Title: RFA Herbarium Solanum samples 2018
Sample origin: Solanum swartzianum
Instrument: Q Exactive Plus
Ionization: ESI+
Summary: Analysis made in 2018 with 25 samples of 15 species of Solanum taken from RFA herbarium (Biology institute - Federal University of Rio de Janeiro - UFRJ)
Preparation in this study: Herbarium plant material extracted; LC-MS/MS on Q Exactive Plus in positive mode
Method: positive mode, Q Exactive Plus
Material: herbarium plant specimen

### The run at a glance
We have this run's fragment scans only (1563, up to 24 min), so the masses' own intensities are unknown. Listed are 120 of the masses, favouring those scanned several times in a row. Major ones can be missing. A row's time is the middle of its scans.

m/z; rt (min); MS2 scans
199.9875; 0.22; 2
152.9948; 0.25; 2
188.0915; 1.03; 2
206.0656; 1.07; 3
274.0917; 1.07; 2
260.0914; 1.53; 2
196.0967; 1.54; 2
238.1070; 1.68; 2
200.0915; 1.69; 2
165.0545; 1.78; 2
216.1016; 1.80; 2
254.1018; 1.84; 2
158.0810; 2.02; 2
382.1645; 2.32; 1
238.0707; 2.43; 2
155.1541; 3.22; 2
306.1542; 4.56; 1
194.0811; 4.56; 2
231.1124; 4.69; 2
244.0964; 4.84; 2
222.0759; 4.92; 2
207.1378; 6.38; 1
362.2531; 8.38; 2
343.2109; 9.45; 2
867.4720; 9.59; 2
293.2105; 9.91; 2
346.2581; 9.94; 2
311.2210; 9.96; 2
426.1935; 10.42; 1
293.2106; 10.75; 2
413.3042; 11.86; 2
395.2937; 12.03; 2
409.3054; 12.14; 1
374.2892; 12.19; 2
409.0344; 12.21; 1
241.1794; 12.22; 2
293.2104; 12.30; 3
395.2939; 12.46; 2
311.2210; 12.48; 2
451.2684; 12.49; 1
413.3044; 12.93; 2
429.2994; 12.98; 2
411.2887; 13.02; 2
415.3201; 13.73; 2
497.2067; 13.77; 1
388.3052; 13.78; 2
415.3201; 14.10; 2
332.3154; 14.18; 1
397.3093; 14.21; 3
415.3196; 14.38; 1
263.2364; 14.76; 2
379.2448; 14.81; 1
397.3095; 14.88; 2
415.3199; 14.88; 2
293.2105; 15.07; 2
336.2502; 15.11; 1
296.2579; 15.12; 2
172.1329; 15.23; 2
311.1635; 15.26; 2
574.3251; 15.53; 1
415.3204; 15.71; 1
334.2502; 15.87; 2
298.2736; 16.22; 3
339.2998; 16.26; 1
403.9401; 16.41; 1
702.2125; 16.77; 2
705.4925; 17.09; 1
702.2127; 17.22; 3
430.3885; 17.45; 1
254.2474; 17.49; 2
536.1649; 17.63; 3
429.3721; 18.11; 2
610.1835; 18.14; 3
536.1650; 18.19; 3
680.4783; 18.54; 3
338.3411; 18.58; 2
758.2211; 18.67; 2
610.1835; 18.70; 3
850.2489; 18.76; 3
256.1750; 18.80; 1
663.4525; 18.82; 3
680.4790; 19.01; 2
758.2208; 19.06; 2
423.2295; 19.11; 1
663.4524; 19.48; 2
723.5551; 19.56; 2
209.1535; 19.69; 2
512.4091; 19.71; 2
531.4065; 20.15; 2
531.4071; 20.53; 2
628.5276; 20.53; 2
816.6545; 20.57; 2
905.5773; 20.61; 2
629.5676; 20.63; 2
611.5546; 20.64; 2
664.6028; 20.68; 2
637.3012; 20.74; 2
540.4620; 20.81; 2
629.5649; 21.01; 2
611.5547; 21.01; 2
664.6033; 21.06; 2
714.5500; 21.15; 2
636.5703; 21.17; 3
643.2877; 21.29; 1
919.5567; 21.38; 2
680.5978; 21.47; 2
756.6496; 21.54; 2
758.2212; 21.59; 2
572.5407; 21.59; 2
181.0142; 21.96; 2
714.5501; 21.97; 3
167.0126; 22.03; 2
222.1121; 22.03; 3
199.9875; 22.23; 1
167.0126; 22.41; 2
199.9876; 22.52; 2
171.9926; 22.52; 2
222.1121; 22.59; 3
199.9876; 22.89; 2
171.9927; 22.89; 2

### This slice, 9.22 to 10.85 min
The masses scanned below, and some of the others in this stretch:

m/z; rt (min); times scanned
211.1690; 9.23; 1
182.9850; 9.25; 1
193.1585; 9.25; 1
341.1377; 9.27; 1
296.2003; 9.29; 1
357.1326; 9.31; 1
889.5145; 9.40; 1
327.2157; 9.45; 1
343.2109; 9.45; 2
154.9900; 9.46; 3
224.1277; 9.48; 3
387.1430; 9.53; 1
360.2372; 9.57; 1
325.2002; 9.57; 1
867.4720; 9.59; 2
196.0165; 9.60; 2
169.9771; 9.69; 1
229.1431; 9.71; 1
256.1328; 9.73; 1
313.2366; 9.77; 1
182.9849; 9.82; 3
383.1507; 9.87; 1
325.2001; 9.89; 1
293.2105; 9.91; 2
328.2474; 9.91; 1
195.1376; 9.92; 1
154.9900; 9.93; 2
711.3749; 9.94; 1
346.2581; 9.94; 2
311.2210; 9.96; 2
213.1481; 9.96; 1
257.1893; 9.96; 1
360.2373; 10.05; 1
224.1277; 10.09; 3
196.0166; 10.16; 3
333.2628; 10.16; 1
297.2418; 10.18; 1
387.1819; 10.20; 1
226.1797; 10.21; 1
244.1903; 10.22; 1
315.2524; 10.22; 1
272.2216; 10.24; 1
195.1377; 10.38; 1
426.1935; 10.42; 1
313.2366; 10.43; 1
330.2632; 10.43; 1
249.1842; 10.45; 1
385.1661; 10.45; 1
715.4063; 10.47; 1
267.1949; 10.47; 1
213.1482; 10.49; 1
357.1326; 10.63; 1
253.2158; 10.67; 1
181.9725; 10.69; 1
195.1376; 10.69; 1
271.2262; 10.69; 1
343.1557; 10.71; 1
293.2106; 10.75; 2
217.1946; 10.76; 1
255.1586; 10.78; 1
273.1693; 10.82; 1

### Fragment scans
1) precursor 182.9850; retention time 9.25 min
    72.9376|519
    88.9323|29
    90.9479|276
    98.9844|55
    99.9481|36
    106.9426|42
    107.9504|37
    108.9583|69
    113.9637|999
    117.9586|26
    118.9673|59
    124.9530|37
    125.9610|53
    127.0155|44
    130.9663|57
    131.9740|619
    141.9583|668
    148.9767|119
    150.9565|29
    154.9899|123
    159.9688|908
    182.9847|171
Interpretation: Likely inorganic or metal-containing ion. Estimated probability 0.80.

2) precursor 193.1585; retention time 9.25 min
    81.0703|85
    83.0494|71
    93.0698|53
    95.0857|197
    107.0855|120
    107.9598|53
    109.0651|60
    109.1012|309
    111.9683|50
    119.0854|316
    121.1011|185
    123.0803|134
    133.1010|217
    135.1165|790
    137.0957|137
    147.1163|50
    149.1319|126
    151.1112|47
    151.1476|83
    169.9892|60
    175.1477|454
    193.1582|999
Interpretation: Ion formula C13H21O+; adduct and structure open. Estimated probability 1.00.
Peak assignments: 81.0703: C6H9+; 83.0494: C5H7O+; 93.0698: C7H9+; 95.0857: C7H11+; 107.0855: C8H11+; 109.0651: C7H9O+; 109.1012: C8H13+; 119.0854: C9H11+; 121.1011: C9H13+; 123.0803: C8H11O+; 133.1010: C10H13+; 135.1165: C10H15+; 137.0957: C9H13O+; 147.1163: C11H15+; 149.1319: C11H17+; 151.1112: C10H15O+; 151.1476: C11H19+; 175.1477: C13H19+; 193.1582: C13H21O+ (precursor)

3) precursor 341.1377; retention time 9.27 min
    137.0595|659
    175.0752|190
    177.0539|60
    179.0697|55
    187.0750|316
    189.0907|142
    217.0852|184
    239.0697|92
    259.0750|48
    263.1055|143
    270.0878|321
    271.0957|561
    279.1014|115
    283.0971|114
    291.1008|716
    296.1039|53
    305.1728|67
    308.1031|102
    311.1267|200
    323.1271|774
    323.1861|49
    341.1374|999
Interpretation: Ion formula C20H21O5+; adduct and structure open. Estimated probability 1.00. Likely class: Furanoid lignans.
Peak assignments: 137.0595: C8H9O2+; 175.0752: C11H11O2+; 177.0539: C10H9O3+; 179.0697: C10H11O3+; 187.0750: C12H11O2+; 189.0907: C12H13O2+; 217.0852: C13H13O3+; 239.0697: C15H11O3+; 259.0750: C18H11O2+; 263.1055: C18H15O2+; 270.0878: C16H14O4+•; 271.0957: C16H15O4+; 279.1014: C18H15O3+; 283.0971: C17H15O4+; 291.1008: C19H15O3+; 308.1031: C19H16O4+•; 311.1267: C19H19O4+; 323.1271: C20H19O4+; 341.1374: C20H21O5+ (precursor)

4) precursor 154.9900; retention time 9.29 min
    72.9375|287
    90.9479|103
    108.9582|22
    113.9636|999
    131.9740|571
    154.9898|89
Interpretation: Likely inorganic or metal-containing ion. Estimated probability 0.80.

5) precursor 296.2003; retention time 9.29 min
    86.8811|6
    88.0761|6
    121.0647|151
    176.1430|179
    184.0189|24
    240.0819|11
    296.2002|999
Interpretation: Ion formula C20H26NO+; adduct and structure open. Estimated probability 0.99.
Peak assignments: 121.0647: C8H9O+; 176.1430: C12H18N+; 296.2002: C20H26NO+ (precursor)

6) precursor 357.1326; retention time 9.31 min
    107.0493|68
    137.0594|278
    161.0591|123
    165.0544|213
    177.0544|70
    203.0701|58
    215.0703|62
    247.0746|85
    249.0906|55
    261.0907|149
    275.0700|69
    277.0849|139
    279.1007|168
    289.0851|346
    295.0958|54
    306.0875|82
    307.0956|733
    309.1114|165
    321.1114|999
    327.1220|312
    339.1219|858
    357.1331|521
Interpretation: Ion formula C20H21O6+; adduct and structure open. Estimated probability 1.00.
Peak assignments: 107.0493: C7H7O+; 137.0594: C8H9O2+; 161.0591: C10H9O2+; 165.0544: C9H9O3+; 177.0544: C10H9O3+; 203.0701: C12H11O3+; 215.0703: C13H11O3+; 247.0746: C17H11O2+; 249.0906: C17H13O2+; 261.0907: C18H13O2+; 275.0700: C18H11O3+; 277.0849: C18H13O3+; 279.1007: C18H15O3+; 289.0851: C19H13O3+; 295.0958: C18H15O4+; 307.0956: C19H15O4+; 309.1114: C19H17O4+; 321.1114: C20H17O4+; 327.1220: C19H19O5+; 339.1219: C20H19O5+; 357.1331: C20H21O6+ (precursor)

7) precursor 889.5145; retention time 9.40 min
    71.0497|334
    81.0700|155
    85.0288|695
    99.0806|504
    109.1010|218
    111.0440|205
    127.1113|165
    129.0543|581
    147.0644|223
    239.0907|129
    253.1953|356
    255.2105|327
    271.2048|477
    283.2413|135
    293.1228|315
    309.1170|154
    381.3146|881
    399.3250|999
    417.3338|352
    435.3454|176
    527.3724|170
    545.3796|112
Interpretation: Likely formula C45H76O17 ([M+H]+, ion C45H77O17+). Estimated probability 0.91. Likely class: Steroids and steroid derivatives.
Peak assignments: 71.0497: C4H7O+; 81.0700: C6H9+; 85.0288: C4H5O2+; 99.0806: C6H11O+; 109.1010: C8H13+; 111.0440: C6H7O2+; 127.1113: C8H15O+; 129.0543: C6H9O3+; 147.0644: C6H11O4+; 239.0907: C12H15O5+; 253.1953: C19H25+; 255.2105: C19H27+; 271.2048: C19H27O+; 283.2413: C21H31+; 293.1228: C12H21O8+; 309.1170: C12H21O9+; 381.3146: C27H41O+; 399.3250: C27H43O2+; 435.3454: C27H47O4+; 527.3724: C33H51O5+

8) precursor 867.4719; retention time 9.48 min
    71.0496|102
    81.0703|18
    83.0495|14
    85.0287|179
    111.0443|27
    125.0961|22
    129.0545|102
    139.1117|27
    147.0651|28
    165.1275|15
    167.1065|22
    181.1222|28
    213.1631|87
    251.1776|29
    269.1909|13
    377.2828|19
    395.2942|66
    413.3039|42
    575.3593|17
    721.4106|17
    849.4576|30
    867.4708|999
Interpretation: Ion formula C45H71O16+; adduct and structure open. Estimated probability 0.93. Likely class: Steroids and steroid derivatives.
Peak assignments: 71.0496: C4H7O+; 81.0703: C6H9+; 83.0495: C5H7O+; 85.0287: C4H5O2+; 111.0443: C6H7O2+; 125.0961: C8H13O+; 129.0545: C6H9O3+; 139.1117: C9H15O+; 147.0651: C6H11O4+; 165.1275: C11H17O+; 167.1065: C10H15O2+; 181.1222: C11H17O2+; 213.1631: C16H21+; 377.2828: C27H37O+; 395.2942: C27H39O2+; 413.3039: C27H41O3+; 867.4708: C45H71O16+ (precursor)

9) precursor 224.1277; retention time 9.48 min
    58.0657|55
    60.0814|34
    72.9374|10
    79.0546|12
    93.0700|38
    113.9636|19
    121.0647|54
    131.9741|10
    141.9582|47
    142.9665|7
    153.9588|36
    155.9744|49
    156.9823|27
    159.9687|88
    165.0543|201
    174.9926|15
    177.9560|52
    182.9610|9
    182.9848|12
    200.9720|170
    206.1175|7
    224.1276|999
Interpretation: Ion formula probably C12H18NO3+.

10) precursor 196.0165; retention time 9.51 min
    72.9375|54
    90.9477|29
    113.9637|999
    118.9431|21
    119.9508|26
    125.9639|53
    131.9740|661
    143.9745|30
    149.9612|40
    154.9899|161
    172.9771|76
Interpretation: Likely inorganic or metal-containing ion. Estimated probability 0.80.

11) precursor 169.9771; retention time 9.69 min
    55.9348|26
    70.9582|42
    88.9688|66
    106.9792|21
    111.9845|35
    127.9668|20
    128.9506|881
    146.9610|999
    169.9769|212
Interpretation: Likely inorganic or metal-containing ion. Estimated probability 0.80.

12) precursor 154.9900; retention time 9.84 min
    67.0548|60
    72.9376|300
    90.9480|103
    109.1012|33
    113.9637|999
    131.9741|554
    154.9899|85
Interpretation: Likely inorganic or metal-containing ion. Estimated probability 0.80.

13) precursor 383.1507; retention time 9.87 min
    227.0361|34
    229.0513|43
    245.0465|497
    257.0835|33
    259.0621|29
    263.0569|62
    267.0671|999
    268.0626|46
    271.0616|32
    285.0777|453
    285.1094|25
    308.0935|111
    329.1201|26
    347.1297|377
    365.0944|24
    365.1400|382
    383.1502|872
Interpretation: Tentative formulas, best first: C21H24N2O3P+, score 0.56; C20H20FN4O3+, score 0.26; C23H19N4O2+, score 0.10. If right, neutral C21H23N2O3P, [M+H]+. Losses from the precursor: H2O to 365.1400, 2 H2O to 347.1297.

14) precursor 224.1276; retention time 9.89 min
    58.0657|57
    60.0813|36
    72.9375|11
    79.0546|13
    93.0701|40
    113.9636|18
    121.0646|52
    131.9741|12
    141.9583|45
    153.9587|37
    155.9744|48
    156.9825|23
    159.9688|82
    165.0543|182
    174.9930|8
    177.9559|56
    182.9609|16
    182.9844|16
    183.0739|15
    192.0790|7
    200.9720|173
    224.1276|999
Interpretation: Ion formula probably C12H18NO3+.

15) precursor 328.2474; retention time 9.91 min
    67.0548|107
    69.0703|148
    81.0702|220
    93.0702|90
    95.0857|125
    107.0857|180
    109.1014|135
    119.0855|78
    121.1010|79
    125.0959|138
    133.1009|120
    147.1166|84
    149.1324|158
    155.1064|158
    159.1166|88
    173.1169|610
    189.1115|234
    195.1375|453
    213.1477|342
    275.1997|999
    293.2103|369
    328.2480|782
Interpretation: Likely formula C18H30O4 ([M+NH4]+, ion C18H34NO4+). Estimated probability 0.77.
Peak assignments: 67.0548: C5H7+; 69.0703: C5H9+; 81.0702: C6H9+; 93.0702: C7H9+; 95.0857: C7H11+; 107.0857: C8H11+; 109.1014: C8H13+; 119.0855: C9H11+; 121.1010: C9H13+; 125.0959: C8H13O+; 133.1009: C10H13+; 147.1166: C11H15+; 149.1324: C11H17+; 155.1064: C9H15O2+; 159.1166: C12H15+; 173.1169: C9H17O3+; 189.1115: C9H17O4+; 195.1375: C12H19O2+; 213.1477: C12H21O3+; 275.1997: C18H27O2+; 293.2103: C18H29O3+; 328.2480: C18H34NO4+ (precursor)

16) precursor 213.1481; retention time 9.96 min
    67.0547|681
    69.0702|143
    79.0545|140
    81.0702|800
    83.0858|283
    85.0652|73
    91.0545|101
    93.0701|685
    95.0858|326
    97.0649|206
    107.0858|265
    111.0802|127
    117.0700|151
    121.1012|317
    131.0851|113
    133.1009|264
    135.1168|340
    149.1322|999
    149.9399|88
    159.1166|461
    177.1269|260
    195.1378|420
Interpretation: Ion formula C12H21O3+; adduct and structure open. Estimated probability 1.00.
Peak assignments: 67.0547: C5H7+; 69.0702: C5H9+; 79.0545: C6H7+; 81.0702: C6H9+; 83.0858: C6H11+; 85.0652: C5H9O+; 91.0545: C7H7+; 93.0701: C7H9+; 95.0858: C7H11+; 97.0649: C6H9O+; 107.0858: C8H11+; 111.0802: C7H11O+; 117.0700: C9H9+; 121.1012: C9H13+; 131.0851: C10H11+; 133.1009: C10H13+; 135.1168: C10H15+; 149.1322: C11H17+; 159.1166: C12H15+; 177.1269: C12H17O+; 195.1378: C12H19O2+

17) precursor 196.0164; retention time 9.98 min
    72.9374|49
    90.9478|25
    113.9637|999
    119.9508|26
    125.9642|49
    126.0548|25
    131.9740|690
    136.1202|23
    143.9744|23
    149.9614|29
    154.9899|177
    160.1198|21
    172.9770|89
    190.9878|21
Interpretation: Likely inorganic or metal-containing ion. Estimated probability 0.80.

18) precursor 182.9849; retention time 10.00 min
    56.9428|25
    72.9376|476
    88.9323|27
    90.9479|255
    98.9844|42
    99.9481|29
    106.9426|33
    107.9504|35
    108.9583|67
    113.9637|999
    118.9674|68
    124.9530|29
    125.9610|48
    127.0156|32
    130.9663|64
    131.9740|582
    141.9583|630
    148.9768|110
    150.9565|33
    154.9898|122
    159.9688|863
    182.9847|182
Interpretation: Likely inorganic or metal-containing ion. Estimated probability 0.80.

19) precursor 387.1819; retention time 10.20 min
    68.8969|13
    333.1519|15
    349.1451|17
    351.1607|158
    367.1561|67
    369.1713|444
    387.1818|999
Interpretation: C20H24FN4O3+ fits the precursor's mass; [M+H]+ of C20H23FN4O3. Structure not assigned.
Peak assignments: 351.1607: C20H20FN4O+; 369.1713: C20H22FN4O2+; 387.1818: C20H24FN4O3+ (precursor)

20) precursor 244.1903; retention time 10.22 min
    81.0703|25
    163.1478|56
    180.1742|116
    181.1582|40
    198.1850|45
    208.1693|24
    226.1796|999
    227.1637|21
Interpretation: Likely formula C13H25NO3 ([M+H]+, ion C13H26NO3+). Estimated probability 0.97. Likely class: Fatty Acyls.
Chance of each structure for C13H25NO3 [M+H]+: 13-amino-13-oxotridecanoic acid, NC(=O)CCCCCCCCCCCC(=O)O (in silico): 21%; not listed: 79%
Peak assignments: 163.1478: C12H19+; 180.1742: C12H22N+; 181.1582: C12H21O+; 198.1850: C12H24NO+; 226.1796: C13H24NO2+

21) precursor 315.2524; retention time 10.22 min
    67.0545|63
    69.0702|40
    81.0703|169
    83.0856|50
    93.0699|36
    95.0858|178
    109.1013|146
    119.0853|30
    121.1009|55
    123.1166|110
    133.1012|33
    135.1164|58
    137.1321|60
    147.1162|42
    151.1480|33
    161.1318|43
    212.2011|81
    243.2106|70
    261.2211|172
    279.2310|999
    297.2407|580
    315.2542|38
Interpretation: Ion formula C18H35O4+; adduct and structure open. Estimated probability 1.00.
Peak assignments: 67.0545: C5H7+; 69.0702: C5H9+; 81.0703: C6H9+; 83.0856: C6H11+; 95.0858: C7H11+; 109.1013: C8H13+; 121.1009: C9H13+; 123.1166: C9H15+; 135.1164: C10H15+; 137.1321: C10H17+; 147.1162: C11H15+; 161.1318: C12H17+; 243.2106: C18H27+; 261.2211: C18H29O+; 279.2310: C18H31O2+; 315.2542: C18H35O4+ (precursor)

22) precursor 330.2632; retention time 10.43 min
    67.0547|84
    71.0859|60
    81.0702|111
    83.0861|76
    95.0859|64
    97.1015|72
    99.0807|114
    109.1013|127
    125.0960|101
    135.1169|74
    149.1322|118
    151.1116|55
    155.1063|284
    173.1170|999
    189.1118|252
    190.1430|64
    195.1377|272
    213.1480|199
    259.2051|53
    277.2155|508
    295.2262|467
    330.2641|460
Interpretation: Likely formula C18H32O4 ([M+NH4]+, ion C18H36NO4+). Estimated probability 0.92.
Peak assignments: 67.0547: C5H7+; 71.0859: C5H11+; 81.0702: C6H9+; 83.0861: C6H11+; 95.0859: C7H11+; 97.1015: C7H13+; 99.0807: C6H11O+; 109.1013: C8H13+; 125.0960: C8H13O+; 135.1169: C10H15+; 149.1322: C11H17+; 151.1116: C10H15O+; 155.1063: C9H15O2+; 173.1170: C9H17O3+; 189.1118: C9H17O4+; 190.1430: C9H20NO3+; 213.1480: C12H21O3+; 259.2051: C18H27O+; 277.2155: C18H29O2+; 295.2262: C18H31O3+; 330.2641: C18H36NO4+ (precursor)

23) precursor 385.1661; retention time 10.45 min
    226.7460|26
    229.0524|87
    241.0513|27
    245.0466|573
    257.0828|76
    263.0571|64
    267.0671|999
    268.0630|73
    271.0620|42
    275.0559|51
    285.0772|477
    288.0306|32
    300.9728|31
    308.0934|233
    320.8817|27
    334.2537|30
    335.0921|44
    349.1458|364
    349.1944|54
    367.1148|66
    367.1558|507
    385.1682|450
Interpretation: Formula only (level 4): ion C20H22FN4O3+; adduct uncertain.
Peak assignments: 229.0524: C11H6FN4O+; 245.0466: C11H6FN4O2+; 257.0828: C13H10FN4O+; 263.0571: C11H8FN4O3+; 267.0671: C14H8FN4O+; 271.0620: C13H8FN4O2+; 285.0772: C14H10FN4O2+; 349.1458: C20H18FN4O+; 367.1558: C20H20FN4O2+; 385.1682: C20H22FN4O3+ (precursor)

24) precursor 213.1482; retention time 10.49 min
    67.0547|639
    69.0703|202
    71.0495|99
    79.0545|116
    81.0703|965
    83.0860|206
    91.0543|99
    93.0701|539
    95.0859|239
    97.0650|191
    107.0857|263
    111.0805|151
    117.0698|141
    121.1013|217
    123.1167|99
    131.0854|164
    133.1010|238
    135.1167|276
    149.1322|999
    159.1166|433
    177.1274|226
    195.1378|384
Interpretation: Ion formula C12H21O3+; adduct and structure open. Estimated probability 1.00.
Chance of each structure for C12H22O4 [M+H-H2O]+: Dodecanedioic acid, O=C(O)CCCCCCCCCCC(=O)O: 13%; not listed: 87%
Peak assignments: 67.0547: C5H7+; 69.0703: C5H9+; 71.0495: C4H7O+; 79.0545: C6H7+; 81.0703: C6H9+; 83.0860: C6H11+; 91.0543: C7H7+; 93.0701: C7H9+; 95.0859: C7H11+; 97.0650: C6H9O+; 107.0857: C8H11+; 111.0805: C7H11O+; 117.0698: C9H9+; 121.1013: C9H13+; 123.1167: C9H15+; 131.0854: C10H11+; 133.1010: C10H13+; 135.1167: C10H15+; 149.1322: C11H17+; 159.1166: C12H15+; 177.1274: C12H17O+; 195.1378: C12H19O2+

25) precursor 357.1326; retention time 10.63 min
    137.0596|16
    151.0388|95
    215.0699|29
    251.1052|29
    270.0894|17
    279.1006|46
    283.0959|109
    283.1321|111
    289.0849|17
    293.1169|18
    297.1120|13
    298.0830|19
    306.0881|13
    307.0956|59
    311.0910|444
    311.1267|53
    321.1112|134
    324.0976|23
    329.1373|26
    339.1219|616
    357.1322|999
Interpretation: Likely formula C20H20O6 ([M+H]+, ion C20H21O6+). Estimated probability 0.99.
Peak assignments: 151.0388: C8H7O3+; 215.0699: C13H11O3+; 279.1006: C18H15O3+; 283.0959: C17H15O4+; 283.1321: C18H19O3+; 307.0956: C19H15O4+; 311.0910: C18H15O5+; 311.1267: C19H19O4+; 321.1112: C20H17O4+; 329.1373: C19H21O5+; 339.1219: C20H19O5+; 357.1322: C20H21O6+ (precursor)

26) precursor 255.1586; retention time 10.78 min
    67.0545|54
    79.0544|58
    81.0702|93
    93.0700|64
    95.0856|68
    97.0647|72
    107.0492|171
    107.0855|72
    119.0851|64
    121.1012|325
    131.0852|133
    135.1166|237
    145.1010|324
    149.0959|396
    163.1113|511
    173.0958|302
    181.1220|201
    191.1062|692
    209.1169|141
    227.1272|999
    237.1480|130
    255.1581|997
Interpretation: Ion formula C14H23O4+; adduct and structure open. Estimated probability 1.00.
Peak assignments: 67.0545: C5H7+; 79.0544: C6H7+; 81.0702: C6H9+; 93.0700: C7H9+; 95.0856: C7H11+; 97.0647: C6H9O+; 107.0492: C7H7O+; 107.0855: C8H11+; 119.0851: C9H11+; 121.1012: C9H13+; 131.0852: C10H11+; 135.1166: C10H15+; 145.1010: C11H13+; 149.0959: C10H13O+; 163.1113: C11H15O+; 173.0958: C12H13O+; 181.1220: C11H17O2+; 191.1062: C12H15O2+; 209.1169: C12H17O3+; 227.1272: C12H19O4+; 237.1480: C14H21O3+; 255.1581: C14H23O4+ (precursor)

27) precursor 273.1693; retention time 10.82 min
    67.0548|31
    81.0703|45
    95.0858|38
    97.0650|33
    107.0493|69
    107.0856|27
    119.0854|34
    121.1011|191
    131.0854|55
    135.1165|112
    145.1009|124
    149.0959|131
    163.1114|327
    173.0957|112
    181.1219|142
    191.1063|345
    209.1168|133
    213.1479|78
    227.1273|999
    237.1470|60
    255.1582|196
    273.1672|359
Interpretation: Likely formula C14H24O5 ([M+H]+, ion C14H25O5+). Estimated probability 0.96.
Peak assignments: 81.0703: C6H9+; 107.0493: C7H7O+; 121.1011: C9H13+; 131.0854: C10H11+; 135.1165: C10H15+; 145.1009: C11H13+; 149.0959: C10H13O+; 163.1114: C11H15O+; 173.0957: C12H13O+; 181.1219: C11H17O2+; 191.1063: C12H15O2+; 209.1168: C12H17O3+; 213.1479: C12H21O3+; 227.1273: C12H19O4+; 255.1582: C14H23O4+; 273.1672: C14H25O5+ (precursor)

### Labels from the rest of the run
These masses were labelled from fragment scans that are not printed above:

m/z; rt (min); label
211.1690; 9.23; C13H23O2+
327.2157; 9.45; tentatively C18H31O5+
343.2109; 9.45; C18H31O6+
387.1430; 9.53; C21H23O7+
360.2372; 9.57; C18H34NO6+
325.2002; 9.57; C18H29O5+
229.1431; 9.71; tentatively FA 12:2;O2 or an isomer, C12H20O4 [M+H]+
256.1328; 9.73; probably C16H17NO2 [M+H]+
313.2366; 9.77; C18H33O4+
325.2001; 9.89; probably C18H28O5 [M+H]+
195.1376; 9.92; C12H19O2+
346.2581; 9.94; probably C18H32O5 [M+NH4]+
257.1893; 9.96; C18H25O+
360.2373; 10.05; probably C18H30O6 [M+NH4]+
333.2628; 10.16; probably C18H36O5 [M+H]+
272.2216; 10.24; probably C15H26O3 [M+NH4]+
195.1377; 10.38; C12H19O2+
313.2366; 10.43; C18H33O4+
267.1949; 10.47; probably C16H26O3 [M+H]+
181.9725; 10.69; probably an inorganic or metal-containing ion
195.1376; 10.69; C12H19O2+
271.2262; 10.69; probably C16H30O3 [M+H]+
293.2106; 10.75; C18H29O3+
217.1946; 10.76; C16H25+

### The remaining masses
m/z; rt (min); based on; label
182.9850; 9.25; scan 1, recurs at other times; probably an inorganic or metal-containing ion (perhaps background, or a peak's tail)
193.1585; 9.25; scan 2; C13H21O+
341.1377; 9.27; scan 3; C20H21O5+
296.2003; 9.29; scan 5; C20H26NO+
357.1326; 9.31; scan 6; C20H21O6+
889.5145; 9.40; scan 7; probably C45H76O17 [M+H]+
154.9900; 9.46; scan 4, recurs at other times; probably an inorganic or metal-containing ion (perhaps background, or a peak's tail)
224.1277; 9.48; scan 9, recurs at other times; tentatively C12H18NO3+ (perhaps background, or a peak's tail)
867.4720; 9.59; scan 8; C45H71O16+
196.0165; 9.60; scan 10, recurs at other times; probably an inorganic or metal-containing ion (perhaps background, or a peak's tail)
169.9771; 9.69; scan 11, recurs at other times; probably an inorganic or metal-containing ion (perhaps background, or a peak's tail)
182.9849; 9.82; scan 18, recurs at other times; probably an inorganic or metal-containing ion (perhaps background, or a peak's tail)
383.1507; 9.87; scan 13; unlabelled
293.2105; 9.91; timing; probably [M+H-2H2O]+ of the molecule that gives 346.2581 (C18H32O5)
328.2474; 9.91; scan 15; probably C18H30O4 [M+NH4]+
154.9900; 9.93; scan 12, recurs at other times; probably an inorganic or metal-containing ion (perhaps background, or a peak's tail)
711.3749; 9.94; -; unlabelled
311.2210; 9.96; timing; probably [M+H-H2O]+ of the molecule that gives 346.2581 (C18H32O5)
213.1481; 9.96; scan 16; C12H21O3+
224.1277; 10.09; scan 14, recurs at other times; tentatively C12H18NO3+ (perhaps background, or a peak's tail)
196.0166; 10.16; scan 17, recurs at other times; probably an inorganic or metal-containing ion (perhaps background, or a peak's tail)
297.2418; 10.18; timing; probably [M+H-2H2O]+ of the molecule that gives 333.2628 (C18H36O5)
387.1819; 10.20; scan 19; probably C20H23FN4O3 [M+H]+
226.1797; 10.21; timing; probably [M+H-H2O]+ of the molecule that gives 244.1903 (C13H25NO3)
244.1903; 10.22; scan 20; probably C13H25NO3 [M+H]+
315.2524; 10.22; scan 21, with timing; probably [M+H-H2O]+ of the molecule that gives 333.2628 (C18H36O5)
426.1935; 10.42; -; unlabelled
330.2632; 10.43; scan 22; probably C18H32O4 [M+NH4]+
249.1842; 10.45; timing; probably [M+H-H2O]+ of the molecule that gives 267.1949 (C16H26O3)
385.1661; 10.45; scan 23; C20H22FN4O3+
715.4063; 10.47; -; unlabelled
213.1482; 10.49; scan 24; C12H21O3+
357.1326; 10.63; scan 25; probably C20H20O6 [M+H]+
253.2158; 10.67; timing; probably [M+H-H2O]+ of the molecule that gives 271.2262 (C16H30O3)
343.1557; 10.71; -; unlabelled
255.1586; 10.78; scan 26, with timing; probably [M+H-H2O]+ of the molecule that gives 273.1693 (C14H24O5)
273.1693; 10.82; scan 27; probably C14H24O5 [M+H]+

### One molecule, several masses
- At 9.94 min, 3 masses probably come from one molecule, C18H32O5: 346.2581 [M+NH4]+, 311.2210 [M+H-H2O]+ and 293.2105 [M+H-2H2O]+.
- At 10.16 min, 3 masses probably come from one molecule, C18H36O5: 333.2628 [M+H]+, 315.2524 [M+H-H2O]+ and 297.2418 [M+H-2H2O]+.
- At 10.22 min, 2 masses probably come from one molecule, C13H25NO3: 244.1903 [M+H]+ and 226.1797 [M+H-H2O]+.
- At 10.47 min, 2 masses probably come from one molecule, C16H26O3: 267.1949 [M+H]+ and 249.1842 [M+H-H2O]+.
- At 10.69 min, 2 masses probably come from one molecule, C16H30O3: 271.2262 [M+H]+ and 253.2158 [M+H-H2O]+.
- At 10.82 min, 2 masses probably come from one molecule, C14H24O5: 273.1693 [M+H]+ and 255.1586 [M+H-H2O]+.